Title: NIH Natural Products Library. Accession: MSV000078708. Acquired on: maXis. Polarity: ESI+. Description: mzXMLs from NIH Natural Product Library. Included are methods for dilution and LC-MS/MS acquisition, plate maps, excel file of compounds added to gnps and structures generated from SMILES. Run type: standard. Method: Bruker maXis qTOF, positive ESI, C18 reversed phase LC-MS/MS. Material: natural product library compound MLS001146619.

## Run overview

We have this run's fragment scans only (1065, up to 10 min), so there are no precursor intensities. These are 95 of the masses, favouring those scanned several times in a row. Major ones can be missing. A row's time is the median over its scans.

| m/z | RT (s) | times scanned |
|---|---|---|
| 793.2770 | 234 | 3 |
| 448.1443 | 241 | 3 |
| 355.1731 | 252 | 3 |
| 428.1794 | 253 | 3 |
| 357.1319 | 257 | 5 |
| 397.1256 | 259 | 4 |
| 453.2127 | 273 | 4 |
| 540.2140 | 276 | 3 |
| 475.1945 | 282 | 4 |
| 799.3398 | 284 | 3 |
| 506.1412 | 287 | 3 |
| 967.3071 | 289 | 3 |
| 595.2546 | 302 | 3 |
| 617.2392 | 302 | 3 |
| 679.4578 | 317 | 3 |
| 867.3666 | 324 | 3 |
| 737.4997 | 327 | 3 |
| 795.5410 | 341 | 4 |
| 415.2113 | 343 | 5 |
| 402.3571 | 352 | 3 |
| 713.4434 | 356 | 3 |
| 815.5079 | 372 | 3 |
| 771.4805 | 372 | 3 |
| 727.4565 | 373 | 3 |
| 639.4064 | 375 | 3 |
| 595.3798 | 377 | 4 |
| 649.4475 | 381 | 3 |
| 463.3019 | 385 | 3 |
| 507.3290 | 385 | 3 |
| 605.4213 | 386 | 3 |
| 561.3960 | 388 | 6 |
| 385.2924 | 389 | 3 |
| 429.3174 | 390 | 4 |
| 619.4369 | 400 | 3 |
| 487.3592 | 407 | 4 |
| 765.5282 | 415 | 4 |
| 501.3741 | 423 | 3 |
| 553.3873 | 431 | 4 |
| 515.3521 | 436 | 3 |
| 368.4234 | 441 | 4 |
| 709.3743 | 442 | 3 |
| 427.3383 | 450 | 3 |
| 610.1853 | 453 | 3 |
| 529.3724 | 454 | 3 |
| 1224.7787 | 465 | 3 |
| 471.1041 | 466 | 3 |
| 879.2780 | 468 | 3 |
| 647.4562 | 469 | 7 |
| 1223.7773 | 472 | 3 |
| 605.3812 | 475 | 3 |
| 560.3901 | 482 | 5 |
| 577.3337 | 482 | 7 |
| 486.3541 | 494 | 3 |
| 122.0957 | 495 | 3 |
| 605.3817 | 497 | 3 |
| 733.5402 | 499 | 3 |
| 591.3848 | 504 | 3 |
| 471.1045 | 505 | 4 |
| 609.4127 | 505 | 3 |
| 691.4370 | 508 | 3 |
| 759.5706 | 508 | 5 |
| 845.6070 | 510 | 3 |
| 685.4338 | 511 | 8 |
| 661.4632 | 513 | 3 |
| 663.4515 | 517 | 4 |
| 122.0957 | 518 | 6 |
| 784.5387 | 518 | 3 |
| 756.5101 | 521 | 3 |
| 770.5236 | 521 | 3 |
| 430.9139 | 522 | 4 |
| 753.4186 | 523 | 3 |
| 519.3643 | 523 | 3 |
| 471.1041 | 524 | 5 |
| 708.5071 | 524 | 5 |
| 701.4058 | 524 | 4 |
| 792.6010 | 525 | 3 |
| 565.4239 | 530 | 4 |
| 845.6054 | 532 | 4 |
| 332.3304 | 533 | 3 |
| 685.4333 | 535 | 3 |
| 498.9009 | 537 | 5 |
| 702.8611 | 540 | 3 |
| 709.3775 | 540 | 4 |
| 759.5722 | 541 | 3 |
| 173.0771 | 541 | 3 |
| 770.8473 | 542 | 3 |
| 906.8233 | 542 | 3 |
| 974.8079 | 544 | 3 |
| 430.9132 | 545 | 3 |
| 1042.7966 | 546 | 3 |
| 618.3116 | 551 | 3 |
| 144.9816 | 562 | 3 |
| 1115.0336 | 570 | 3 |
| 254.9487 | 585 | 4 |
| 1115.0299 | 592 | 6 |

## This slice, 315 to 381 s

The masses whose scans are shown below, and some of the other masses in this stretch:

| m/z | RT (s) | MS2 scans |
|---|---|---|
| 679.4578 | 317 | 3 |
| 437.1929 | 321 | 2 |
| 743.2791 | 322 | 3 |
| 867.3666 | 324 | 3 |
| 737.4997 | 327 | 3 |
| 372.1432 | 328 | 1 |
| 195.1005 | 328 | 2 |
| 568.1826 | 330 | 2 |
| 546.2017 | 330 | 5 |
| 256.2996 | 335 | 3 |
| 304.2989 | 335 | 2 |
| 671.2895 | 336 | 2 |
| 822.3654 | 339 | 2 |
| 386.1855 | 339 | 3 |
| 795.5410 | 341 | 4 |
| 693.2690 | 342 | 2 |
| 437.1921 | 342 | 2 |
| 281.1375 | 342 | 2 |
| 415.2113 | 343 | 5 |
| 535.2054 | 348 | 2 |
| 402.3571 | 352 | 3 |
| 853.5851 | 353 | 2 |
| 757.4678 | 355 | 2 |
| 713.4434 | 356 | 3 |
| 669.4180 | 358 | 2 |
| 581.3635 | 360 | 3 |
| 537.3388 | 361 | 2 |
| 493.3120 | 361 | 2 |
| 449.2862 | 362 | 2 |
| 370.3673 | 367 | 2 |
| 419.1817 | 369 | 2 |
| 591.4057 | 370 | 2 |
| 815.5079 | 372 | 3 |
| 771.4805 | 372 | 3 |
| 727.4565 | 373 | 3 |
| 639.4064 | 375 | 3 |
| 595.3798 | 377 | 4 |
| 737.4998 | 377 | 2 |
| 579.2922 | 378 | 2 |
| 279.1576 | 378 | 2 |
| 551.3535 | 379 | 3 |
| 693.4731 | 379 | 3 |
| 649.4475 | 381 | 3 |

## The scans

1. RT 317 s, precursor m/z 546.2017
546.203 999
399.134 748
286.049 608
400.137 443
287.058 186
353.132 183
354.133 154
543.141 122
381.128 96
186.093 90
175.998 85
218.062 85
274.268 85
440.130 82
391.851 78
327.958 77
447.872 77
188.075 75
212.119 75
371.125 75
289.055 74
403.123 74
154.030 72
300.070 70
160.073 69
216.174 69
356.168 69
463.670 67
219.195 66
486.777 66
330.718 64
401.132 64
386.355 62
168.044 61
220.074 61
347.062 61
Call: Formula candidates: C24H36NO11S+ 0.09.

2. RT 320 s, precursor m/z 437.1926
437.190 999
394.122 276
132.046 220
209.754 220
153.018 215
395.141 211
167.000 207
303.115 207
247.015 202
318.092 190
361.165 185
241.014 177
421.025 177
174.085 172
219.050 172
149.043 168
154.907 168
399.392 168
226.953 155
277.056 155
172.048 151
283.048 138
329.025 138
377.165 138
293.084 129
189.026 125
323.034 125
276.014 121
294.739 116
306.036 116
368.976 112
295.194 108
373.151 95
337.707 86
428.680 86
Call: Best ion formula, uncertain: C24H30NaO6+. A better scan would help confirm this. Some main peaks are unassigned, so the spectrum may be mixed.

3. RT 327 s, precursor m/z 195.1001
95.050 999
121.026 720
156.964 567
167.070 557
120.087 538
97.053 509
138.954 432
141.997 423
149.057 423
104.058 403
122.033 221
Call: Best ion formula, uncertain: C11H15O3+. Some main peaks are unassigned, so the spectrum may be mixed.

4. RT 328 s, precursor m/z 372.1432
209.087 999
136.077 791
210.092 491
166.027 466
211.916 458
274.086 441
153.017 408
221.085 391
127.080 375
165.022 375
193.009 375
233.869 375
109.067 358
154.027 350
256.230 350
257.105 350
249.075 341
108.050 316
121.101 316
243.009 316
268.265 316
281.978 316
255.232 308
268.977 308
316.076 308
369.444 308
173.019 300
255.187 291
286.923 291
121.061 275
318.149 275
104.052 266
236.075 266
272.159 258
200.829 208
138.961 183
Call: Best ion formula, uncertain: C20H22NO6+. Some main peaks are unassigned, so the spectrum may be mixed.

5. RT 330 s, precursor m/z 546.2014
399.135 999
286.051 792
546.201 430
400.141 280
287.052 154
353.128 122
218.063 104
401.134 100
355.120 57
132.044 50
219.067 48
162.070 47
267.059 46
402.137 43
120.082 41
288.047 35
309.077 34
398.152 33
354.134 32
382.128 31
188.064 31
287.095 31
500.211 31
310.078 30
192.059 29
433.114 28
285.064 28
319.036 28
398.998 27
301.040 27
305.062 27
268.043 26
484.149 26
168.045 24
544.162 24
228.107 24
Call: Formula candidates: C24H36NO11S+ 0.19.

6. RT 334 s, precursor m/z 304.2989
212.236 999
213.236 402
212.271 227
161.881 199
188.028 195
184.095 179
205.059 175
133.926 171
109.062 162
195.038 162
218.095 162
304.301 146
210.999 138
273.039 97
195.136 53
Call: Best ion formula, uncertain: C21H38N+. Some main peaks are unassigned, so the spectrum may be mixed.

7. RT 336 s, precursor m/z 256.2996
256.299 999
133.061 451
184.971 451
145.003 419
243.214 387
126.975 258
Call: Best ion formula, uncertain: C17H38N+. Some main peaks are unassigned, so the spectrum may be mixed.

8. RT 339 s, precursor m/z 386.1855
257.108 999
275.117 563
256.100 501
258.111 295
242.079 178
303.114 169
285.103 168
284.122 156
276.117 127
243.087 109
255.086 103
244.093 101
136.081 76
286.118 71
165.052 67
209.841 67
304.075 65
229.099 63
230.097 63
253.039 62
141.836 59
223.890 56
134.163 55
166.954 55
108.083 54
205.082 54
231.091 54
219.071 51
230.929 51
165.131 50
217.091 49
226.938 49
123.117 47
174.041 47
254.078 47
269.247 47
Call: C24H24N3O2+; most likely C24H23N3O2 as [M+H]+. No structure assigned.
Possible structures for C24H23N3O2 [M+H]+ (probability): 0.36 Cc1ccc(-c2[nH]c(C(=O)NCC3CCCO3)cc3c4ccccc4nc2-3)cc1; 0.32 Cc1ccccc1-c1[nH]c(C(=O)NCC2CCCO2)cc2c3ccccc3nc1-2; 0.05 Cc1ccccc1-c1nc(C(=O)NCC2CCCO2)cc2c1[nH]c1ccccc12; 0.04 Cc1ccc(-c2nc(C(=O)NCC3CCCO3)cc3c2[nH]c2ccccc23)cc1; 0.23 none of these
Fragment ions: 123.117 C9H15+; 230.097 C17H12N+ (loss of C7H12N2O2); 231.091 C16H11N2+ (loss of C8H13NO2); 257.108 C18H13N2+ (loss of C6H11NO2); 275.117 C18H15N2O+ (loss of C6H9NO); 276.117 C17H14N3O+ (loss of C7H10O); 284.122 C19H14N3+ (loss of C5H10O2); 285.103 C19H13N2O+ (loss of C5H11NO); 303.114 C19H15N2O2+ (loss of C5H9N)

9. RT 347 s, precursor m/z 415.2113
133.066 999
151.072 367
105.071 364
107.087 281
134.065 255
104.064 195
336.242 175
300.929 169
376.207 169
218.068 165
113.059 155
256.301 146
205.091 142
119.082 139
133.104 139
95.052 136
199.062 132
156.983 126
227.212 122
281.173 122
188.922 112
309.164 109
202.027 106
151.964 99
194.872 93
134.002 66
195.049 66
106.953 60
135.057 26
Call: Best ion formula, uncertain: C24H31O6+. Some main peaks are unassigned, so the spectrum may be mixed.

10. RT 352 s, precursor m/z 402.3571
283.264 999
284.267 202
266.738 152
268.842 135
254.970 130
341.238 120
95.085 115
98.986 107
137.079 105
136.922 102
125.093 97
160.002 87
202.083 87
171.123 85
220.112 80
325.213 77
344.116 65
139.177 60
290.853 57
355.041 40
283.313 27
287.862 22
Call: Best ion formula, uncertain: C23H48NO4+. A better scan would help confirm this.
Fragment ions: 95.085 C7H11+; 283.264 C18H35O2+ (loss of C5H13NO2)

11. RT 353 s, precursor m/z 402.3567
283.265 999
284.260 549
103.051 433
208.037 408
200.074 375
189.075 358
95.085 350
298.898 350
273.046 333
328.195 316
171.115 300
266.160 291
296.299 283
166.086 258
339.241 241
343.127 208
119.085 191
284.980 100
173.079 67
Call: Best ion formula, uncertain: C23H48NO4+. A better scan would help confirm this. Some main peaks are unassigned, so the spectrum may be mixed.

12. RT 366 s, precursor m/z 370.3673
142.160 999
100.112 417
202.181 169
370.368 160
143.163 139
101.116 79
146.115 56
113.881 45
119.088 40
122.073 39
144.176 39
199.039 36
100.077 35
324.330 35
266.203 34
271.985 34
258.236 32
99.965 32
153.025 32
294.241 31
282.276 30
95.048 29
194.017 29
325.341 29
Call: C23H48NO2+; most likely C23H47NO2 as [M+H]+. No structure assigned.
Possible structures for C23H47NO2 [M+H]+ (probability): 0.15 CCCCCCCCCCCCOC(=O)CCN(CCCC)CCCC (in silico); 0.85 none of these
Fragment ions: 100.112 C6H14N+; 142.160 C9H20N+; 202.181 C11H24NO2+ (loss of C12H24); 370.368 C23H48NO2+ precursor

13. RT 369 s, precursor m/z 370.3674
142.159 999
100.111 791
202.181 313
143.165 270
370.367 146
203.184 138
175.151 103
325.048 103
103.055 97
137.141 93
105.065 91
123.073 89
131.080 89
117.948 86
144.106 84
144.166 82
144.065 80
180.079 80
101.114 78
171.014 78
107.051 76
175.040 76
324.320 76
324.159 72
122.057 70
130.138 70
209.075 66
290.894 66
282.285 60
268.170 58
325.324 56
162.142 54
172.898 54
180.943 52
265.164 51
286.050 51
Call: Best ion formula, uncertain: C23H48NO2+.
Fragment ions: 100.111 C6H14N+; 142.159 C9H20N+; 202.181 C11H24NO2+ (loss of C12H24); 370.367 C23H48NO2+ precursor

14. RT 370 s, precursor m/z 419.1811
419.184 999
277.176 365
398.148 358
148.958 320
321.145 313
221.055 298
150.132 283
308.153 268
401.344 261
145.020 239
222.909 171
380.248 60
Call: Formula candidates: C22H28FN2O3S+ 0.77. The first would be C22H27FN2O3S as [M+H]+.

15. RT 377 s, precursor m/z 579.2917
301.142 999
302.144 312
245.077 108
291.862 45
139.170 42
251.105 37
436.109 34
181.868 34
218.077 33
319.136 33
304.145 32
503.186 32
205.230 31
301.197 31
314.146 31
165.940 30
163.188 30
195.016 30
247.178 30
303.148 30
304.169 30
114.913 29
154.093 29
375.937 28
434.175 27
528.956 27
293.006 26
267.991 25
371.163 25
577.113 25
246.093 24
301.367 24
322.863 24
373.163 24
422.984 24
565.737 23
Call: The ion is C32H44NaO8+.
Fragment ions: 245.077 C12H14NaO4+

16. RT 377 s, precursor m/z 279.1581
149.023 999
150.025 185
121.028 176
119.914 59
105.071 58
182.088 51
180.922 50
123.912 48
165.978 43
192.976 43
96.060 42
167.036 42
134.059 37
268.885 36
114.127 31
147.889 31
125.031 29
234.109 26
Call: C16H23O4+; most likely C16H22O4 as [M+H]+. No structure assigned.
Possible structures for C16H22O4 [M+H]+ (probability): 0.21 Diisobutyl phthalate, CC(C)COC(=O)c1ccccc1C(=O)OCC(C)C; 0.11 Octyl hydrogen phthalate, CCCCCCCCOC(=O)c1ccccc1C(=O)O; 0.07 Dibutyl phthalate, CCCCOC(=O)c1ccccc1C(=O)OCCCC; 0.04 Butyl isobutyl phthalate, CCCCOC(=O)c1ccccc1C(=O)OCC(C)C; 0.57 none of these
Fragment ions: 105.071 C8H9+ (loss of C8H14O4); 121.028 C7H5O2+ (loss of C9H18O2); 149.023 C8H5O3+ (loss of C8H18O); 167.036 C8H7O4+ (loss of C8H16)

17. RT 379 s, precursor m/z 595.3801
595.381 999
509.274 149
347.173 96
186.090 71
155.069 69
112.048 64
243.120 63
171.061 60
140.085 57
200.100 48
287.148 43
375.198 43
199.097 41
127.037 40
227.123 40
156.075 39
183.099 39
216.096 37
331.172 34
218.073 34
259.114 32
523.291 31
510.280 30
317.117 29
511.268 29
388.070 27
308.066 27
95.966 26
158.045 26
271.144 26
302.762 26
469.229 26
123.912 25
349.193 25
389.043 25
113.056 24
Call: Best ion formula, uncertain: C33H55O9+.
Fragment ions: 155.069 C8H11O3+; 199.097 C10H15O4+; 243.120 C19H15+; 259.114 C19H15O+; 287.148 C14H23O6+; 317.117 C21H17O3+; 331.172 C16H27O7+; 347.173 C16H27O8+; 375.198 C18H31O8+; 509.274 C27H41O9+ (loss of C6H14); 523.291 C28H43O9+ (loss of C5H12); 595.381 C33H55O9+ precursor

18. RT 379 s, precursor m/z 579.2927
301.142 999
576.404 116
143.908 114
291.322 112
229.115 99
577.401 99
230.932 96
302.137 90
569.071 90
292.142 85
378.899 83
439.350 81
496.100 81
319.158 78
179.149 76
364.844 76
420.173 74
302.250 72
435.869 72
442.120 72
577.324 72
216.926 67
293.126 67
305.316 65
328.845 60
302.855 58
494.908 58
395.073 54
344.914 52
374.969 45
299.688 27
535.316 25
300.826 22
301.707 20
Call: Appears at about the same time as scan 16, and together they fit one molecule, C16H22O4, as [M+H]+ there and [2M+Na]+ here. So this ion is probably C32H44NaO8+.
Fragment ions: 293.126 C12H21O8+; 319.158 C18H23O5+; 395.073 C19H16NaO8+ (loss of C13H28)

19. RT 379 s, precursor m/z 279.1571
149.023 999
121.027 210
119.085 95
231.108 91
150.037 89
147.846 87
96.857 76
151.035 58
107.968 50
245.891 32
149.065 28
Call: C16H23O4+; most likely C16H22O4 as [M+H]+. No structure assigned.
Possible structures for C16H22O4 [M+H]+ (probability): 0.43 Dibutyl phthalate, CCCCOC(=O)c1ccccc1C(=O)OCCCC; 0.06 Diisobutyl phthalate, CC(C)COC(=O)c1ccccc1C(=O)OCC(C)C; 0.51 none of these
Fragment ions: 119.085 C9H11+ (loss of C7H12O4); 121.027 C7H5O2+ (loss of C9H18O2); 149.023 C8H5O3+ (loss of C8H18O)

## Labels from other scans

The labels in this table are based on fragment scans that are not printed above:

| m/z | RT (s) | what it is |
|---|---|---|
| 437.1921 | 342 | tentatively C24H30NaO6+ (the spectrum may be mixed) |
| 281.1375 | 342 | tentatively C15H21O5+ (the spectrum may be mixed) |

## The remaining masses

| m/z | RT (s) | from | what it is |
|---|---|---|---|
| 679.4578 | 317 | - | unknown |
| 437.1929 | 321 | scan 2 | tentatively C24H30NaO6+ (the spectrum may be mixed) |
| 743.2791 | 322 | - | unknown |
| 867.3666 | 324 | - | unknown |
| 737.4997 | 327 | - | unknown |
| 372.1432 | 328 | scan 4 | tentatively C20H22NO6+ (the spectrum may be mixed) |
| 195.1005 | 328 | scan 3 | tentatively C11H15O3+ (the spectrum may be mixed) |
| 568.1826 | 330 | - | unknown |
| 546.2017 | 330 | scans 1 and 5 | unknown |
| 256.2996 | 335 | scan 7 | tentatively C17H38N+ (the spectrum may be mixed) |
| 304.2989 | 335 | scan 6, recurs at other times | tentatively C21H38N+ (the spectrum may be mixed) (perhaps background, or a peak's tail) |
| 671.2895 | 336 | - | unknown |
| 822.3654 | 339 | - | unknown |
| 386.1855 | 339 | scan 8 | probably C24H23N3O2 [M+H]+ |
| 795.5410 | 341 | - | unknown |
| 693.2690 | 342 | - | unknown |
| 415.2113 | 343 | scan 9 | tentatively C24H31O6+ (the spectrum may be mixed) |
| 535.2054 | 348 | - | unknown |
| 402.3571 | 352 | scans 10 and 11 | tentatively C23H48NO4+ |
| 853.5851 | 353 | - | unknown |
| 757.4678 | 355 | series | probably a PEG-type polymer or detergent, one of a series 44.026 Da apart in neutral mass |
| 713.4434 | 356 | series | probably a PEG-type polymer or detergent, one of a series 44.026 Da apart in neutral mass |
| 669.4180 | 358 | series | probably a PEG-type polymer or detergent, one of a series 44.026 Da apart in neutral mass |
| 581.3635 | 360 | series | probably a PEG-type polymer or detergent, one of a series 44.026 Da apart in neutral mass |
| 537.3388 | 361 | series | probably a PEG-type polymer or detergent, one of a series 44.026 Da apart in neutral mass |
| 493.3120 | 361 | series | probably a PEG-type polymer or detergent, one of a series 44.026 Da apart in neutral mass |
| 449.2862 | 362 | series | probably a PEG-type polymer or detergent, one of a series 44.026 Da apart in neutral mass |
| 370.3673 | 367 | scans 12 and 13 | probably C23H47NO2 [M+H]+ |
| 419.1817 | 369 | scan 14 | unknown |
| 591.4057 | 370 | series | probably a PEG-type polymer or detergent, one of a series 44.026 Da apart in neutral mass |
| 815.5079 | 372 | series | probably a PEG-type polymer or detergent, one of a series 44.026 Da apart in neutral mass |
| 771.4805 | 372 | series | probably a PEG-type polymer or detergent, one of a series 44.026 Da apart in neutral mass |
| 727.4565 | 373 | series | probably a PEG-type polymer or detergent, one of a series 44.026 Da apart in neutral mass |
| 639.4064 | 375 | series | probably a PEG-type polymer or detergent, one of a series 44.026 Da apart in neutral mass |
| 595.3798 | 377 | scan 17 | tentatively C33H55O9+, in a PEG-type series, so probably a contaminant |
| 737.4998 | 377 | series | probably a PEG-type polymer or detergent, one of a series 44.026 Da apart in neutral mass |
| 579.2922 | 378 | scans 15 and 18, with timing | probably [2M+Na]+ of the molecule that gives 279.1576 (C16H22O4) |
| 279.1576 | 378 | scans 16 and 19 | probably C16H22O4 [M+H]+ |
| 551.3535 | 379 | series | probably a PEG-type polymer or detergent, one of a series 44.026 Da apart in neutral mass |
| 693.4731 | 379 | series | probably a PEG-type polymer or detergent, one of a series 44.026 Da apart in neutral mass |
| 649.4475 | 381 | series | probably a PEG-type polymer or detergent, one of a series 44.026 Da apart in neutral mass |

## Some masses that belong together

- At 378 s, 2 masses probably come from one molecule, C16H22O4: 279.1576 [M+H]+ and 579.2922 [2M+Na]+.